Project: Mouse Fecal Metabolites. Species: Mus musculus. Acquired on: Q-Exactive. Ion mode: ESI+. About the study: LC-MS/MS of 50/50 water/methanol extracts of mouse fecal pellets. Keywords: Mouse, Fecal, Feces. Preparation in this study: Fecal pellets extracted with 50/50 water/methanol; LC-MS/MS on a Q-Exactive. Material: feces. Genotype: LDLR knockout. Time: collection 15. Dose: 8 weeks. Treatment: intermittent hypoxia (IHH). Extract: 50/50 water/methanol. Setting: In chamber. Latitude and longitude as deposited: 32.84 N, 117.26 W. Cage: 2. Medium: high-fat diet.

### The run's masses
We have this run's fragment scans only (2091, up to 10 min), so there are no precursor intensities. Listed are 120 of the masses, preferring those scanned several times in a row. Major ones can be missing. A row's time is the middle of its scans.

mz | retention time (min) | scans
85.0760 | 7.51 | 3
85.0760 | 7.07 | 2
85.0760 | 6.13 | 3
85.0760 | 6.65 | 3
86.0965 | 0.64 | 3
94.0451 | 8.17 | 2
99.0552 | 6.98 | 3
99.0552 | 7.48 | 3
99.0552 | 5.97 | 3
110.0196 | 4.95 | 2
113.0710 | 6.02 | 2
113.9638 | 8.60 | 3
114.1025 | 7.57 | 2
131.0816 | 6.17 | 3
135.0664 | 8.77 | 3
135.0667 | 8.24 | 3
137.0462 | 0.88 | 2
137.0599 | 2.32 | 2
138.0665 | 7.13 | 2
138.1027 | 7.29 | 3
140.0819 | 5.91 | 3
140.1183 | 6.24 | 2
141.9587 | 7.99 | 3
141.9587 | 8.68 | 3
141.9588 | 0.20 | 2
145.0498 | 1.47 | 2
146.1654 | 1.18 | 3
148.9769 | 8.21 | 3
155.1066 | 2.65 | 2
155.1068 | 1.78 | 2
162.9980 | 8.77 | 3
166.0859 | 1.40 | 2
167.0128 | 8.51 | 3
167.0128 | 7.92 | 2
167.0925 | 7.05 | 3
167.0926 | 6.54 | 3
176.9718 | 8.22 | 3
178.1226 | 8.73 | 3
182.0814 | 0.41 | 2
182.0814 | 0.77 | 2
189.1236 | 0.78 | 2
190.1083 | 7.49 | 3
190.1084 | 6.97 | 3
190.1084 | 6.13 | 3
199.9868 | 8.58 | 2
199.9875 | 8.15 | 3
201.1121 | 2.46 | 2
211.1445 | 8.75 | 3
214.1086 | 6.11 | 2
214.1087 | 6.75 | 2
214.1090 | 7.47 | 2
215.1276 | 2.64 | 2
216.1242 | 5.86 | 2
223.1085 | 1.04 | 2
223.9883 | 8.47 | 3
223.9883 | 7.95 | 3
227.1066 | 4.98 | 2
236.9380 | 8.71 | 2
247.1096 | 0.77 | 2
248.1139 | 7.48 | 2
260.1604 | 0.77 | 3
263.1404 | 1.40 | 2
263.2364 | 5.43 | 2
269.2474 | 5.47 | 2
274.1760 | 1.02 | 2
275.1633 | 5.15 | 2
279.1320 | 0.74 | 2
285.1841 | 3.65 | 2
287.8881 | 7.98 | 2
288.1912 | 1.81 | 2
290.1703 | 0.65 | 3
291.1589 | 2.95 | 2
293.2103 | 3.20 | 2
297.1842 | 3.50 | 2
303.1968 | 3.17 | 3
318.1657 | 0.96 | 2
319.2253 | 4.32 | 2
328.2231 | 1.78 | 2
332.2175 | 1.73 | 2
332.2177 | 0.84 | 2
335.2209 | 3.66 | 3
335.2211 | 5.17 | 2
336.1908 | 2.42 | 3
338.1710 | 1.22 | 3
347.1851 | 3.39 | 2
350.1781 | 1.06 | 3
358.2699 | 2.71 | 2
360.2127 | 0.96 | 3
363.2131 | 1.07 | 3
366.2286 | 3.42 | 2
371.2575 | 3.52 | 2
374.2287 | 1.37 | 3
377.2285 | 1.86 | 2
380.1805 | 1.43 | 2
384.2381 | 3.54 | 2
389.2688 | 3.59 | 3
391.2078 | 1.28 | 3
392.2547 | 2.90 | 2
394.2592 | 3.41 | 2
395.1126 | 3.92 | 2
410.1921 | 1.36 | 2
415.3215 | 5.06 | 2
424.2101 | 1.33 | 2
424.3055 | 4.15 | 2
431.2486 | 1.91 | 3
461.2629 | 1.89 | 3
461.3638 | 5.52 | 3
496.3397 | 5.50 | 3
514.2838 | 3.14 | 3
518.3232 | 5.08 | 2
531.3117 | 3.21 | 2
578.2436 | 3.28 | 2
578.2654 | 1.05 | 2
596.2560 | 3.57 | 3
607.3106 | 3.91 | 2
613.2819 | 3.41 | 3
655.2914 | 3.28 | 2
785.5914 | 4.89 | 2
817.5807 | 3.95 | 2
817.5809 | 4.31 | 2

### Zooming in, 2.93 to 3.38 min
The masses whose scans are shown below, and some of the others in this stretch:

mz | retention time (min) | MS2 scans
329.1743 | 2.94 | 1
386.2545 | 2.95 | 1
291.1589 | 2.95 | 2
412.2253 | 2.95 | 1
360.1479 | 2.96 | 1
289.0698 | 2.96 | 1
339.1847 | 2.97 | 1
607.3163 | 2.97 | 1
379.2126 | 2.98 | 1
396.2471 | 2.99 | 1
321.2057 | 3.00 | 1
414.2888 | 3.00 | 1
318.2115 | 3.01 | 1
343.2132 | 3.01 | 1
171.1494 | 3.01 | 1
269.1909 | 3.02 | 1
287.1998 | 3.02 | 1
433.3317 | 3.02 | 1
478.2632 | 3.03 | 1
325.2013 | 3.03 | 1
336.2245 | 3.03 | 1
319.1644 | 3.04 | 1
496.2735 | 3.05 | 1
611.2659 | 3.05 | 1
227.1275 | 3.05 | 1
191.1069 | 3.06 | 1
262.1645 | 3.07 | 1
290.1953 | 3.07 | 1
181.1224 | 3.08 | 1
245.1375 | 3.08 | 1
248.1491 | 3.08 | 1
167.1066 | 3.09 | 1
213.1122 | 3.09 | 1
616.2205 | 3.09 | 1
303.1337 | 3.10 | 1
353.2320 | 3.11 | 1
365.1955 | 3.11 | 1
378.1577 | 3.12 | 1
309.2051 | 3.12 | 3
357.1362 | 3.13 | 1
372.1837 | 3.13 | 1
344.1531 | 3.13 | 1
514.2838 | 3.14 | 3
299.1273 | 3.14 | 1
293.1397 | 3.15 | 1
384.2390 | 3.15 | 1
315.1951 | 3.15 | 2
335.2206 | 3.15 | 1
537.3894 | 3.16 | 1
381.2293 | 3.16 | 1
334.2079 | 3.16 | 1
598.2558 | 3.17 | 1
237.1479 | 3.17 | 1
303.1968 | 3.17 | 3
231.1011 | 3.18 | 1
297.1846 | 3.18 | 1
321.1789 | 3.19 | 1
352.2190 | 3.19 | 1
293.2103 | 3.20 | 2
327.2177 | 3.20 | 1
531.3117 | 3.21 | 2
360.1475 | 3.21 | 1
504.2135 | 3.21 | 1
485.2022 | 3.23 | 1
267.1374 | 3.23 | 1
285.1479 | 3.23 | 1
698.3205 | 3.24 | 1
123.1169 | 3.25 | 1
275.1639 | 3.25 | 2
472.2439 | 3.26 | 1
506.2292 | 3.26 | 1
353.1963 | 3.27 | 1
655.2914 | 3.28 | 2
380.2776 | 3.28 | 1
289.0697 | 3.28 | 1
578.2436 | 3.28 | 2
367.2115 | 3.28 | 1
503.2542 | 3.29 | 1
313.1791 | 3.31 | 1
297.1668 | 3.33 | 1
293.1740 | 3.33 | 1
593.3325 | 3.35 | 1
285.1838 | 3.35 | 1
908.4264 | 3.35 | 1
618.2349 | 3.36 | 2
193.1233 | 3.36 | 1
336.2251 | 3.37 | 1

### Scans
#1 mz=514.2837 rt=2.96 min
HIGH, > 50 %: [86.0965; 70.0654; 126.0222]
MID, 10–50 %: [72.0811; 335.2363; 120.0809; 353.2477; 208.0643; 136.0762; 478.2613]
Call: Tentative composition C26H44NO7S+. This scan alone may not settle the call. Confidence 0.80.
Ranked candidates for C26H43NO7S [M+H]+:
  7-oxo-taurodeoxycholate, CC(CCC(=O)NCCS(=O)(=O)O)C1CCC2C3C(=O)CC4CC(O)CCC4(C)C3CC(O)C12C 0.15
  something else 0.85
Fragment ions:
  70.0654 C4H8N+
  72.0811 C4H10N+
  86.0965 C5H12N+
  120.0809 C8H10N+
  126.0222 C2H8NO3S+
  136.0762 C8H10NO+
  208.0643 C7H14NO4S+
  335.2363 C24H31O+
  353.2477 C24H33O2+
  478.2613 C26H40NO5S+ loss of 2 H2O

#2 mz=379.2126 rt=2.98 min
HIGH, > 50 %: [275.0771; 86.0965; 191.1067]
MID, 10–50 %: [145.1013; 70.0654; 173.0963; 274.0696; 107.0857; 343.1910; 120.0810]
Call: Losses from the precursor: 2 H2O to 343.1910. Low-mass fragments fit 145.1013 C11H13+, 120.0810 C8H10N+, 107.0857 C8H11+, 86.0965 C5H12N+, 70.0654 C4H8N+.

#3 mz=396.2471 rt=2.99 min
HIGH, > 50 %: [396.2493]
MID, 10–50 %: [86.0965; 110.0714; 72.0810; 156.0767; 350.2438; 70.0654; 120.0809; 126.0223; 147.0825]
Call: Ion C20H34N3O5+, likely [M+H]+ of C20H33N3O5; structure open. Confidence 0.86.
Ranked candidates for C20H33N3O5 [M+H]+:
  O=C(O)CCCCCCCCCCCCC(=O)NC(Cc1cnc[nH]1)C(=O)O (in silico) 0.15
  CCCCCCCCCCOC(=O)CCC(=O)NC(Cc1cnc[nH]1)C(=O)O (in silico) 0.03
  something else 0.82
Fragment ions:
  70.0654 C4H8N+
  72.0810 C4H10N+
  86.0965 C5H12N+
  110.0714 C5H8N3+
  120.0809 C8H10N+
  156.0767 C6H10N3O2+
  350.2438 C19H32N3O3+ loss of CH2O2
  396.2493 C20H34N3O5+ precursor

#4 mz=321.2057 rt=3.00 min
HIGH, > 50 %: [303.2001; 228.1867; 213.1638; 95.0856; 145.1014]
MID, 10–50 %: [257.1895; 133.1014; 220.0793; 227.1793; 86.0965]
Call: Losses from the precursor: CH2O2 + H2O to 257.1895. Low-mass fragments fit 145.1014 C11H13+, 133.1014 C10H13+, 95.0856 C7H11+, 86.0965 C5H12N+.

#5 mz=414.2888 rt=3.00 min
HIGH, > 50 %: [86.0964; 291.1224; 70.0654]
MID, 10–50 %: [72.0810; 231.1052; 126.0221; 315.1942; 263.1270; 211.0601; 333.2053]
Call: Low-mass fragments fit 86.0964 C5H12N+, 72.0810 C4H10N+, 70.0654 C4H8N+.

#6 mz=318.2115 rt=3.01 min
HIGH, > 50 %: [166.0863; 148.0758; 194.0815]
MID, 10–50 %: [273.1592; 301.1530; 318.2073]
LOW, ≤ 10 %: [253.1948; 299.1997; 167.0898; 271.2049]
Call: No annotation.

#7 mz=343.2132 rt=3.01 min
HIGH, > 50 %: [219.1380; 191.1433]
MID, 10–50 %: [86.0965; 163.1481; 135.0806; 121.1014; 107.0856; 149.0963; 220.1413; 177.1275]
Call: Low-mass fragments fit 163.1481 C12H19+, 121.1014 C9H13+, 107.0856 C8H11+, 86.0965 C5H12N+. Ranked ion formulas (unconfirmed): C19H27N4O2+ 0.13.

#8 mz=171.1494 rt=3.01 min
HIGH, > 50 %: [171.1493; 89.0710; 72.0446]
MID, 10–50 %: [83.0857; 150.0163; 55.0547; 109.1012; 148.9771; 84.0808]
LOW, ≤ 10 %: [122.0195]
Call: [M+H]+ of C9H18N2O; best candidate, uncertain: 3-Cyclohexyl-1,1-dimethylurea, CN(C)C(=O)NC1CCCCC1. Confidence 0.60.
Ranked candidates for C9H18N2O [M+H]+:
  3-Cyclohexyl-1,1-dimethylurea, CN(C)C(=O)NC1CCCCC1 0.60
  something else 0.40
Fragment ions:
  55.0547 C4H7+
  72.0446 C3H6NO+ loss of C6H13N
  83.0857 C6H11+ loss of C3H8N2O
  84.0808 C5H10N+ loss of C4H9NO
  89.0710 C3H9N2O+ loss of C6H10
  109.1012 C8H13+ loss of CH6N2O
  171.1493 C9H19N2O+ precursor

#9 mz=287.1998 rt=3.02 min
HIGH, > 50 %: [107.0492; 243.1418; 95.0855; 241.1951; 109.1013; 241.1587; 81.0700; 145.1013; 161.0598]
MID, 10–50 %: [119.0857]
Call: Losses from the precursor: CH2O2 to 241.1951, C2H6O to 241.1587. Low-mass fragments fit 145.1013 C11H13+, 119.0857 C9H11+, 109.1013 C8H13+, 95.0855 C7H11+, 81.0700 C6H9+.

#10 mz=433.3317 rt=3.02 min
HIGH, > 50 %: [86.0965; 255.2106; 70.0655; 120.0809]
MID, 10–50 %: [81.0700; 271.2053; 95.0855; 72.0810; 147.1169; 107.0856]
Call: Low-mass fragments fit 147.1169 C11H15+, 120.0809 C8H10N+, 107.0856 C8H11+, 95.0855 C7H11+, 86.0965 C5H12N+, 81.0700 C6H9+, 72.0810 C4H10N+, 70.0655 C4H8N+.

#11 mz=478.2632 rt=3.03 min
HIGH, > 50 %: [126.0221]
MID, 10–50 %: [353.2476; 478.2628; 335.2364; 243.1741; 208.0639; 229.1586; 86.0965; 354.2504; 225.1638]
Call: Ion C26H40NO5S+, likely [M+H-2H2O]+ of C26H43NO7S; structure open. Confidence 0.73.
Ranked candidates:
  CC(CCC(=O)NCCS(=O)(=O)O)C1CCC2C3C=CC4CC(=O)CCC4(C)C3CC(O)C12C as [M+H-H2O]+ (in silico) 0.07
  CC(CCC(=O)NCCS(=O)(=O)O)C1CCC2=C3CCC4CC(=O)CCC4(C)C3C=CC21C as [M+H]+ (in silico) 0.04
  something else 0.89
Fragment ions:
  86.0965 C5H12N+
  126.0221 C2H8NO3S+
  208.0639 C7H14NO4S+
  225.1638 C17H21+
  229.1586 C16H21O+
  243.1741 C17H23O+
  335.2364 C24H31O+
  353.2476 C24H33O2+
  478.2628 C26H40NO5S+ precursor

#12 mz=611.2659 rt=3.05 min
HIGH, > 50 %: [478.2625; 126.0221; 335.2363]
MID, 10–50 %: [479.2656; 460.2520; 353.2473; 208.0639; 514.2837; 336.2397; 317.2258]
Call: Ion C26H47N2O10S2+, likely [M+NH4]+ of C26H43NO10S2; structure open. Confidence 0.89. Class: Steroids and steroid derivatives. This scan alone may not settle the call.
Ranked candidates for C26H43NO10S2 [M+NH4]+:
  Taurocholenate sulfate, CC(C=CC(=O)NCCS(=O)(=O)O)C1CCC2C3C(O)CC4CC(OS(=O)(=O)O)CCC4(C)C3CC(O)C12C 0.09
  CC(CCC(=O)NCCS(=O)(=O)O)C1CCC2C3C(OS(=O)(=O)O)CC4CC(=O)CCC4(C)C3CC(O)C12C (in silico) 0.06
  CC(CCC(=O)NCCS(=O)(=O)O)C1CCC2C3C(O)CC4CC(=O)CCC4(C)C3CC(OS(=O)(=O)O)C12C (in silico) 0.04
  something else 0.81
Fragment ions:
  126.0221 C2H8NO3S+
  208.0639 C7H14NO4S+
  514.2837 C26H44NO7S+ loss of H3NO3S

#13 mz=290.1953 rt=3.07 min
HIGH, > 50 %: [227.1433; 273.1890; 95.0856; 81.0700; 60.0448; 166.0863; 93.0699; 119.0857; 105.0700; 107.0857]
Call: Tentative composition C14H28NO5+. This scan alone may not settle the call. Confidence 0.83.
Fragment ions:
  81.0700 C6H9+
  93.0699 C7H9+
  95.0856 C7H11+
  105.0700 C8H9+
  107.0857 C8H11+
  119.0857 C9H11+

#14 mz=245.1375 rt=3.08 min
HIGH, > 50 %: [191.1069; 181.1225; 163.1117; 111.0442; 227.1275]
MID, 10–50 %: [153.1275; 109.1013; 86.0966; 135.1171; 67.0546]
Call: C12H21O5+ fits the precursor's mass; [M+H]+ of C12H20O5. Structure not assigned.
Fragment ions:
  67.0546 C5H7+
  109.1013 C8H13+
  111.0442 C6H7O2+
  135.1171 C10H15+
  153.1275 C10H17O+ loss of C2H4O4
  163.1117 C11H15O+
  181.1225 C11H17O2+ loss of CH2O2 + H2O
  191.1069 C12H15O2+ loss of 3 H2O
  227.1275 C12H19O4+ loss of H2O

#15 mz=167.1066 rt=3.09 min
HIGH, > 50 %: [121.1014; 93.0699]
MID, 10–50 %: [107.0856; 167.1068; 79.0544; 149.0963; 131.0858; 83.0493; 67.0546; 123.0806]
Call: Formula only (level 4): ion C10H15O2+; adduct uncertain.
Fragment ions:
  67.0546 C5H7+
  79.0544 C6H7+ loss of C4H8O2
  83.0493 C5H7O+ loss of C5H8O
  93.0699 C7H9+ loss of C3H6O2
  107.0856 C8H11+ loss of C2H4O2
  121.1014 C9H13+ loss of CH2O2
  123.0806 C8H11O+ loss of C2H4O
  131.0858 C10H11+ loss of 2 H2O
  149.0963 C10H13O+ loss of H2O
  167.1068 C10H15O2+ precursor

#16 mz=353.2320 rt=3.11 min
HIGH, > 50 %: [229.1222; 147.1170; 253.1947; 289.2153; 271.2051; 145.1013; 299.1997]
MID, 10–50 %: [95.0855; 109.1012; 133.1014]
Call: Ion C20H33O5+, likely [M+H]+ of C20H32O5; structure open. Confidence 0.96.
Fragment ions:
  95.0855 C7H11+
  109.1012 C8H13+
  133.1014 C10H13+
  145.1013 C11H13+
  147.1170 C11H15+
  253.1947 C19H25+
  271.2051 C19H27O+
  289.2153 C19H29O2+ loss of CH2O2 + H2O
  299.1997 C20H27O2+ loss of 3 H2O

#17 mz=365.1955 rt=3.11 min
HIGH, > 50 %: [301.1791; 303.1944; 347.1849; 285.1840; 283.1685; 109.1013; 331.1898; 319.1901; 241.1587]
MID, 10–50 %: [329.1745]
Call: Losses from the precursor: H2O to 347.1849, 2 H2O to 329.1745, CH2O2 to 319.1901, CH2O2 + H2O to 301.1791. Low-mass fragments fit 109.1013 C8H13+.

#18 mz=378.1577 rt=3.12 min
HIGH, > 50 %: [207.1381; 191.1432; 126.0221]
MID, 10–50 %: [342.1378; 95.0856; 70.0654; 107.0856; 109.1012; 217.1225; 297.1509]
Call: Tentative composition C16H28NO7S+. Confidence 0.52.
Fragment ions:
  70.0654 C4H8N+
  95.0856 C7H11+
  107.0856 C8H11+
  109.1012 C8H13+
  126.0221 C2H8NO3S+
  191.1432 C13H19O+
  207.1381 C13H19O2+
  217.1225 C14H17O2+
  342.1378 C16H24NO5S+ loss of 2 H2O

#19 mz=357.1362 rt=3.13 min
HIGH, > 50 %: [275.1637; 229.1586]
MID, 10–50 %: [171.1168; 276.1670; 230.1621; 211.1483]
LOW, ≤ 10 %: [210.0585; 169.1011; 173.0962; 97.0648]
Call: Low-mass fragments fit 171.1168 C13H15+, 169.1011 C13H13+.

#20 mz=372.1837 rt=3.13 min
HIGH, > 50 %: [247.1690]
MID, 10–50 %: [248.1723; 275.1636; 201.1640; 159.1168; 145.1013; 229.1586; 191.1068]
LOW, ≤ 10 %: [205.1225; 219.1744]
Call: Tentative composition C18H30NO5S+. Confidence 0.54.
Fragment ions:
  145.1013 C11H13+
  159.1168 C12H15+
  191.1068 C12H15O2+
  201.1640 C15H21+
  205.1225 C13H17O2+
  219.1744 C15H23O+
  229.1586 C16H21O+
  247.1690 C16H23O2+
  275.1636 C17H23O3+

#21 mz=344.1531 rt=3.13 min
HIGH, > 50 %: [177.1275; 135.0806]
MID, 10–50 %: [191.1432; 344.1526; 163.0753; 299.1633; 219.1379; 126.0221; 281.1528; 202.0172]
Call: Ion C16H26NO5S+, likely [M+H]+ of C16H25NO5S; structure open. This scan alone may not settle the call. Confidence 0.76.
Fragment ions:
  126.0221 C2H8NO3S+
  135.0806 C9H11O+
  163.0753 C10H11O2+
  177.1275 C12H17O+
  191.1432 C13H19O+
  202.0172 C7H8NO4S+
  219.1379 C14H19O2+
  344.1526 C16H26NO5S+ precursor

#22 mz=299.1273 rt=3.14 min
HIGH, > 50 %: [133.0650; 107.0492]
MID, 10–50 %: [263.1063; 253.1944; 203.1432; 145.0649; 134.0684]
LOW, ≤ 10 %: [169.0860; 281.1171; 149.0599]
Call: Formula C18H18O4, ion [M+H]+. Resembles Enterolactone (C1(=O)OCC(Cc2cccc(O)c2)C1Cc1cccc(O)c1) but not peak for peak; possibly an isomer.
Fragment ions:
  107.0492 C7H7O+
  133.0650 C9H9O+
  145.0649 C10H9O+
  149.0599 C9H9O2+
  263.1063 C18H15O2+ loss of 2 H2O
  281.1171 C18H17O3+ loss of H2O

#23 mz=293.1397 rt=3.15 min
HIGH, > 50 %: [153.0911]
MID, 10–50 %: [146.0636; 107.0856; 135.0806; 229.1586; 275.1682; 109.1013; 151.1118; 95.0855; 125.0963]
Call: Ion C16H21O5+, likely [M+H]+ of C16H20O5; structure open. Confidence 0.72.
Fragment ions:
  95.0855 C7H11+
  107.0856 C8H11+
  109.1013 C8H13+
  125.0963 C8H13O+
  135.0806 C9H11O+
  151.1118 C10H15O+
  153.0911 C9H13O2+

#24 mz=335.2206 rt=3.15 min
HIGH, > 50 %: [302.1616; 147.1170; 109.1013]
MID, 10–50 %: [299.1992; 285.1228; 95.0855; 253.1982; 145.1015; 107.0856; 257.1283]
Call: Ion C20H31O4+, likely [M+H]+ of C20H30O4; structure open. Confidence 0.75.
Fragment ions:
  95.0855 C7H11+
  107.0856 C8H11+
  109.1013 C8H13+
  145.1015 C11H13+
  147.1170 C11H15+
  299.1992 C20H27O2+ loss of 2 H2O

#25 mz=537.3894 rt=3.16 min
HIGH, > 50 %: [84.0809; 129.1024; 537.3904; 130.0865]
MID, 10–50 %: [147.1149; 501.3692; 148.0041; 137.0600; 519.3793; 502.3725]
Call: Ion C30H53N2O6+, likely [M+H]+ of C30H52N2O6; structure open. Confidence 0.98. Class: Steroids and steroid derivatives.
Ranked candidates for C30H52N2O6 [M+H]+:
  Lys-bMCA, CC(CCC(=O)NC(CCCCN)C(=O)O)C1CCC2C3C(O)C(O)C4CC(O)CCC4(C)C3CCC12C (in silico) 0.07
  Lys-CA, CC(CCC(=O)NC(CCCCN)C(=O)O)C1CCC2C3C(O)CC4CC(O)CCC4(C)C3CC(O)C12C 0.05
  something else 0.88
Fragment ions:
  84.0809 C5H10N+
  129.1024 C6H13N2O+
  130.0865 C6H12NO2+
  137.0600 C8H9O2+
  501.3692 C30H49N2O4+ loss of 2 H2O
  519.3793 C30H51N2O5+ loss of H2O
  537.3904 C30H53N2O6+ precursor

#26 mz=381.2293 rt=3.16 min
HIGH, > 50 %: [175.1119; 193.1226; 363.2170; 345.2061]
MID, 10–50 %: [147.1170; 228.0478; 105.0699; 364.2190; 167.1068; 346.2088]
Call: Ion C21H33O6+, likely [M+H]+ of C21H32O6; structure open. Confidence 0.74.
Fragment ions:
  105.0699 C8H9+
  147.1170 C11H15+
  167.1068 C10H15O2+
  175.1119 C12H15O+
  193.1226 C12H17O2+
  345.2061 C21H29O4+ loss of 2 H2O
  363.2170 C21H31O5+ loss of H2O

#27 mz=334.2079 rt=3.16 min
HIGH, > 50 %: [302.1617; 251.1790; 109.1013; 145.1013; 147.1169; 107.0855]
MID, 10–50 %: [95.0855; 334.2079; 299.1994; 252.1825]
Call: Tentative composition C20H29O4+. The selected precursor is its M+1 isotope peak. Confidence 0.82.

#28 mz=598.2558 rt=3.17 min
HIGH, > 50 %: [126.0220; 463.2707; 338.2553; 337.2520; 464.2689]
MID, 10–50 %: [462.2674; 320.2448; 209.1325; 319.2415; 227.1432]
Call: Not annotated.

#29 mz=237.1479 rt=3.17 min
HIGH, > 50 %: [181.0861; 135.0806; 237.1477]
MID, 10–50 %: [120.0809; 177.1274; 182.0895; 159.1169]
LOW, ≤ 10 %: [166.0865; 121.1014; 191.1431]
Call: Losses from the precursor: C4H8 to 181.0861, C2H4O2 to 177.1274. Ranked ion formulas (unconfirmed): C14H21O3+ 0.84. If C14H21O3+: assigned product ions: 191.1431 C13H19O+, 181.0861 C10H13O3+, 177.1274 C12H17O+, 159.1169 C12H15+, 135.0806 C9H11O+, 121.1014 C9H13+. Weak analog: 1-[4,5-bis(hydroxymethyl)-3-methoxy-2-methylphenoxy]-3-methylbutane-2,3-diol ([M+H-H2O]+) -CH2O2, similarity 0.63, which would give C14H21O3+.

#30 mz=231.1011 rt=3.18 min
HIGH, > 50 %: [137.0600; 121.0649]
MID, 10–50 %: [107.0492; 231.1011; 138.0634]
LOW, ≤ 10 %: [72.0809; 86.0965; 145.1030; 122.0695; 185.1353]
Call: Dihydroresveratrol, Oc1ccc(CCc2cc(O)cc(O)c2)cc1; C14H14O3, [M+H]+. No standard was run. Confidence 0.95. Class: Stilbenes.
Ranked candidates for C14H14O3 [M+H]+:
  Dihydroresveratrol, Oc1ccc(CCc2cc(O)cc(O)c2)cc1 0.95
  something else 0.05
Fragment ions:
  107.0492 C7H7O+ hydroxybenzyl
  121.0649 C8H9O+
  137.0600 C8H9O2+ loss of C6H6O
  231.1011 C14H15O3+ precursor

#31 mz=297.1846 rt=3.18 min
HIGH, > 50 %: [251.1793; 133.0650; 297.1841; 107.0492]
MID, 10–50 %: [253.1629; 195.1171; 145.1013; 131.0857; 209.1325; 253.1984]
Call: Composition C20H25O2+; not identified further. This scan alone may not settle the call. Confidence 0.92.
Fragment ions:
  107.0492 C7H7O+
  131.0857 C10H11+
  133.0650 C9H9O+
  145.1013 C11H13+
  195.1171 C15H15+
  209.1325 C16H17+ loss of C4H8O2
  251.1793 C19H23+ loss of CH2O2
  297.1841 C20H25O2+ precursor

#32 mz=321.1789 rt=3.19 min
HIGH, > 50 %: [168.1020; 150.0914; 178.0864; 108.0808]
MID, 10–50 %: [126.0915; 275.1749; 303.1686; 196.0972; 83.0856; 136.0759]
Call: Ion C17H25N2O4+, likely [M+H]+ of C17H24N2O4; structure open. Confidence 0.91.
Fragment ions:
  83.0856 C6H11+
  108.0808 C7H10N+
  126.0915 C7H12NO+
  136.0759 C8H10NO+
  150.0914 C9H12NO+
  168.1020 C9H14NO2+
  178.0864 C10H12NO2+
  196.0972 C10H14NO3+
  275.1749 C16H23N2O2+ loss of CH2O2
  303.1686 C17H23N2O3+ loss of H2O

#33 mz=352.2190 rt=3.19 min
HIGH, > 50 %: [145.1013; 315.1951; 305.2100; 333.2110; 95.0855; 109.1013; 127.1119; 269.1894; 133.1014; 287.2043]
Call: Tentative composition C20H31O5+. The selected precursor is its M+1 isotope peak. Confidence 0.72.

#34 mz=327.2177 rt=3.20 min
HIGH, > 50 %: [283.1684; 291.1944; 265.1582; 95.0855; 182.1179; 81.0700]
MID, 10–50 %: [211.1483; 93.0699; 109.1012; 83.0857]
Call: Ion C18H31O5+, likely [M+H]+ of C18H30O5; structure open. Confidence 0.83.
Fragment ions:
  81.0700 C6H9+
  83.0857 C6H11+
  93.0699 C7H9+
  95.0855 C7H11+
  109.1012 C8H13+
  211.1483 C16H19+
  291.1944 C18H27O3+ loss of 2 H2O

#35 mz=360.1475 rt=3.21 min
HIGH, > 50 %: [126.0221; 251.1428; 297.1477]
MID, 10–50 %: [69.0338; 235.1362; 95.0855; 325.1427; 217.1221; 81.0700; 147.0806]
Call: Ranked ion formulas (unconfirmed): C19H23ClN3O2+ 0.61. If right, neutral C19H22ClN3O2, [M+H]+. If C19H23ClN3O2+: assigned ions: 251.1428 C18H19O+, 217.1221 C14H17O2+, 147.0806 C10H11O+, 95.0855 C7H11+, 81.0700 C6H9+, 69.0338 C4H5O+.

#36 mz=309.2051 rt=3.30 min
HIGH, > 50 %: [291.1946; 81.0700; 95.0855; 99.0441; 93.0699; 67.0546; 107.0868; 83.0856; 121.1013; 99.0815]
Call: Tentative composition C18H29O4+. Confidence 0.79.
Fragment ions:
  67.0546 C5H7+
  81.0700 C6H9+
  83.0856 C6H11+
  93.0699 C7H9+
  95.0855 C7H11+
  99.0441 C5H7O2+
  99.0815 C6H11O+
  107.0868 C8H11+
  121.1013 C9H13+
  291.1946 C18H27O3+ loss of H2O

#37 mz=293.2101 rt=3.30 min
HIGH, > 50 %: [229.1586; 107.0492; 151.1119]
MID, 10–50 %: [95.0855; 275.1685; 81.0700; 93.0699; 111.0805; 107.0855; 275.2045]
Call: Composition C18H29O3+; not identified further. Confidence 1.00.
Fragment ions:
  81.0700 C6H9+
  93.0699 C7H9+
  95.0855 C7H11+
  107.0492 C7H7O+
  107.0855 C8H11+
  111.0805 C7H11O+
  151.1119 C10H15O+
  229.1586 C16H21O+

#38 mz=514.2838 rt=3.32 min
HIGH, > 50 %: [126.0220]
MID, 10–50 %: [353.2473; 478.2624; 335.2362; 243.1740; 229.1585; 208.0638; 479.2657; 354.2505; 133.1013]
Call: Composition C26H44NO7S+; not identified further. Confidence 0.96. Class: Steroids and steroid derivatives. This scan alone may not settle the call.
Fragment ions:
  126.0220 C2H8NO3S+
  133.1013 C10H13+
  208.0638 C7H14NO4S+
  229.1585 C16H21O+
  243.1740 C17H23O+
  335.2362 C24H31O+
  353.2473 C24H33O2+
  478.2624 C26H40NO5S+ loss of 2 H2O

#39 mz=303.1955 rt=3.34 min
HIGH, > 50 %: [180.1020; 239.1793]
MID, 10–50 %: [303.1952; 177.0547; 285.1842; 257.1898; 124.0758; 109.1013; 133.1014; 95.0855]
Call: Composition C19H27O3+; not identified further. Confidence 0.98.
Fragment ions:
  95.0855 C7H11+
  109.1013 C8H13+
  133.1014 C10H13+
  177.0547 C10H9O3+
  239.1793 C18H23+ loss of CH2O2 + H2O
  257.1898 C18H25O+ loss of CH2O2
  285.1842 C19H25O2+ loss of H2O
  303.1952 C19H27O3+ precursor

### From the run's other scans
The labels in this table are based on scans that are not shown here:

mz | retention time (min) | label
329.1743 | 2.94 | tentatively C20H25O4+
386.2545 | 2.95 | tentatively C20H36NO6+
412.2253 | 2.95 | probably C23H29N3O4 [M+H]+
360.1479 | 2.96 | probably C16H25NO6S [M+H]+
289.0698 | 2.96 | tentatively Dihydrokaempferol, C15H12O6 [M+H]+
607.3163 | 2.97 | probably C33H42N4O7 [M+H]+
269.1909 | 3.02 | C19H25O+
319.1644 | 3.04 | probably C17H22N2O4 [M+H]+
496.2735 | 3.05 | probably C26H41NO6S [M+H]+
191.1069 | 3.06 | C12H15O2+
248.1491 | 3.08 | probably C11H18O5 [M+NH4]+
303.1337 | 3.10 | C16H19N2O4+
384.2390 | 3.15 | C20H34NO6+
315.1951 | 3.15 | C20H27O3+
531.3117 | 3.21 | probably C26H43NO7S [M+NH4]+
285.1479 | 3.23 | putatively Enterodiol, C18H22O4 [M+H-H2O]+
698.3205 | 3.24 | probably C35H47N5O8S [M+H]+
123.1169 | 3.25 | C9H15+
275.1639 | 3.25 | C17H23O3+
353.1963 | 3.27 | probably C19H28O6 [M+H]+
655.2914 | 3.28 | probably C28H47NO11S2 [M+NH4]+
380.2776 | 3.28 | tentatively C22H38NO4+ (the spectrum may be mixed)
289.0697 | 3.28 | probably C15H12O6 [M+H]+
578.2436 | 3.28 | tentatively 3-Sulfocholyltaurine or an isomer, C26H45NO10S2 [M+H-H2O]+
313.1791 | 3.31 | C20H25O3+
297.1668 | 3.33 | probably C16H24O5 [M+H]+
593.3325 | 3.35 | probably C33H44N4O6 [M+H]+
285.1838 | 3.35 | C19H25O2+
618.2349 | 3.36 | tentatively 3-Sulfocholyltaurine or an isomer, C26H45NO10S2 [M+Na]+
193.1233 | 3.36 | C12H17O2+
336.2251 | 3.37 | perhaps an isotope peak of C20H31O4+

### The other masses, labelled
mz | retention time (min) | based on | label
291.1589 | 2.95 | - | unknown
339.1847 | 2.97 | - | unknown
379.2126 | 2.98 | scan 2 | unknown
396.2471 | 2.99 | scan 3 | probably C20H33N3O5 [M+H]+
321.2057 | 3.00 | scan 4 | unknown
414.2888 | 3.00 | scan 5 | unknown
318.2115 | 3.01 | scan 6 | unknown
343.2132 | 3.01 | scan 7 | unknown
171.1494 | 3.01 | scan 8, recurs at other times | tentatively 3-Cyclohexyl-1,1-dimethylurea, C9H18N2O [M+H]+ (perhaps background, or a peak's tail)
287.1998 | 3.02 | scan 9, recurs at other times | unknown (perhaps background, or a peak's tail)
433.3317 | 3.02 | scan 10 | unknown
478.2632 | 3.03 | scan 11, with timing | probably [M+H-H2O]+ of the molecule that gives 496.2735 (C26H41NO6S)
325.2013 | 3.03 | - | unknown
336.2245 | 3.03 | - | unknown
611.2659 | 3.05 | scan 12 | probably C26H43NO10S2 [M+NH4]+
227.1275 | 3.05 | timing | probably [M+H-H2O]+ of the molecule that gives 245.1375 (C12H20O5)
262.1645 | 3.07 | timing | probably [M+NH4]+ of the molecule that gives 245.1375 (C12H20O5)
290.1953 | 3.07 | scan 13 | tentatively C14H28NO5+
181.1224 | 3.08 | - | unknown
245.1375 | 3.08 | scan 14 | probably C12H20O5 [M+H]+
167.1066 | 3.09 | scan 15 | C10H15O2+
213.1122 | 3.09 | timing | probably [M+H-H2O]+ of the molecule that gives 248.1491 (C11H18O5)
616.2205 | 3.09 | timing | probably [M+Na]+ of the molecule that gives 611.2659 (C26H43NO10S2)
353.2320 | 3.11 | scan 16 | probably C20H32O5 [M+H]+
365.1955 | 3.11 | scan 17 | unknown
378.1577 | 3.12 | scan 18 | tentatively C16H28NO7S+
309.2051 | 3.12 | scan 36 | tentatively C18H29O4+
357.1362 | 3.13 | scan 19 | unknown
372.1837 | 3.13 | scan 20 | tentatively C18H30NO5S+
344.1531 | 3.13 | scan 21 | probably C16H25NO5S [M+H]+
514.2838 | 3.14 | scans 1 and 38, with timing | probably [M+H]+ of the molecule that gives 531.3117 (C26H43NO7S)
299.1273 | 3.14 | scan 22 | tentatively Enterolactone or an isomer, C18H18O4 [M+H]+
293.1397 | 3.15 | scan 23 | probably C16H20O5 [M+H]+
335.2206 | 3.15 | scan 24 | probably C20H30O4 [M+H]+
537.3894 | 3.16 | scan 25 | probably C30H52N2O6 [M+H]+
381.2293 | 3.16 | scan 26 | probably C21H32O6 [M+H]+
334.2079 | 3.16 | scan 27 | perhaps an isotope peak of C20H29O4+
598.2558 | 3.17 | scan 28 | unknown
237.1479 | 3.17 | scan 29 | unknown
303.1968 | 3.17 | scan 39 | C19H27O3+
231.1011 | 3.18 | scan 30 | Dihydroresveratrol, C14H14O3 [M+H]+
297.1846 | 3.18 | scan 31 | probably C20H25O2+
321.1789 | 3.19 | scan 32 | probably C17H24N2O4 [M+H]+
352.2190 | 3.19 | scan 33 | perhaps an isotope peak of C20H31O5+
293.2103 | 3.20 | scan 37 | C18H29O3+
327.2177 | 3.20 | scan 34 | probably C18H30O5 [M+H]+
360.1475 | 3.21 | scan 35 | unknown
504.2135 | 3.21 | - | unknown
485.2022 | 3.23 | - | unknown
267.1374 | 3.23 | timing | probably [M+H-2H2O]+ of the molecule that gives 285.1479 (putatively Enterodiol)
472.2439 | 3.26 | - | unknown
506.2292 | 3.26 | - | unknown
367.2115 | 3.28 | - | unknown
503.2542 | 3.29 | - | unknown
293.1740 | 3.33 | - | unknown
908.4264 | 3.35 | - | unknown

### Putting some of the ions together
- At 3.05 min, 2 masses probably come from one molecule, C26H41NO6S: 496.2735 [M+H]+ and 478.2632 [M+H-H2O]+.
- At 3.05 min, 2 masses probably come from one molecule, C26H43NO10S2: 611.2659 [M+NH4]+ and 616.2205 [M+Na]+.
- At 3.08 min, 3 masses probably come from one molecule, C12H20O5: 245.1375 [M+H]+, 262.1645 [M+NH4]+ and 227.1275 [M+H-H2O]+.
- At 3.08 min, 2 masses probably come from one molecule, C11H18O5: 248.1491 [M+NH4]+ and 213.1122 [M+H-H2O]+.
- At 3.21 min, 2 masses probably come from one molecule, C26H43NO7S: 531.3117 [M+NH4]+ and 514.2838 [M+H]+.
- At 3.23 min, 2 masses probably come from one molecule, putatively Enterodiol (C18H22O4): 285.1479 [M+H-H2O]+ and 267.1374 [M+H-2H2O]+.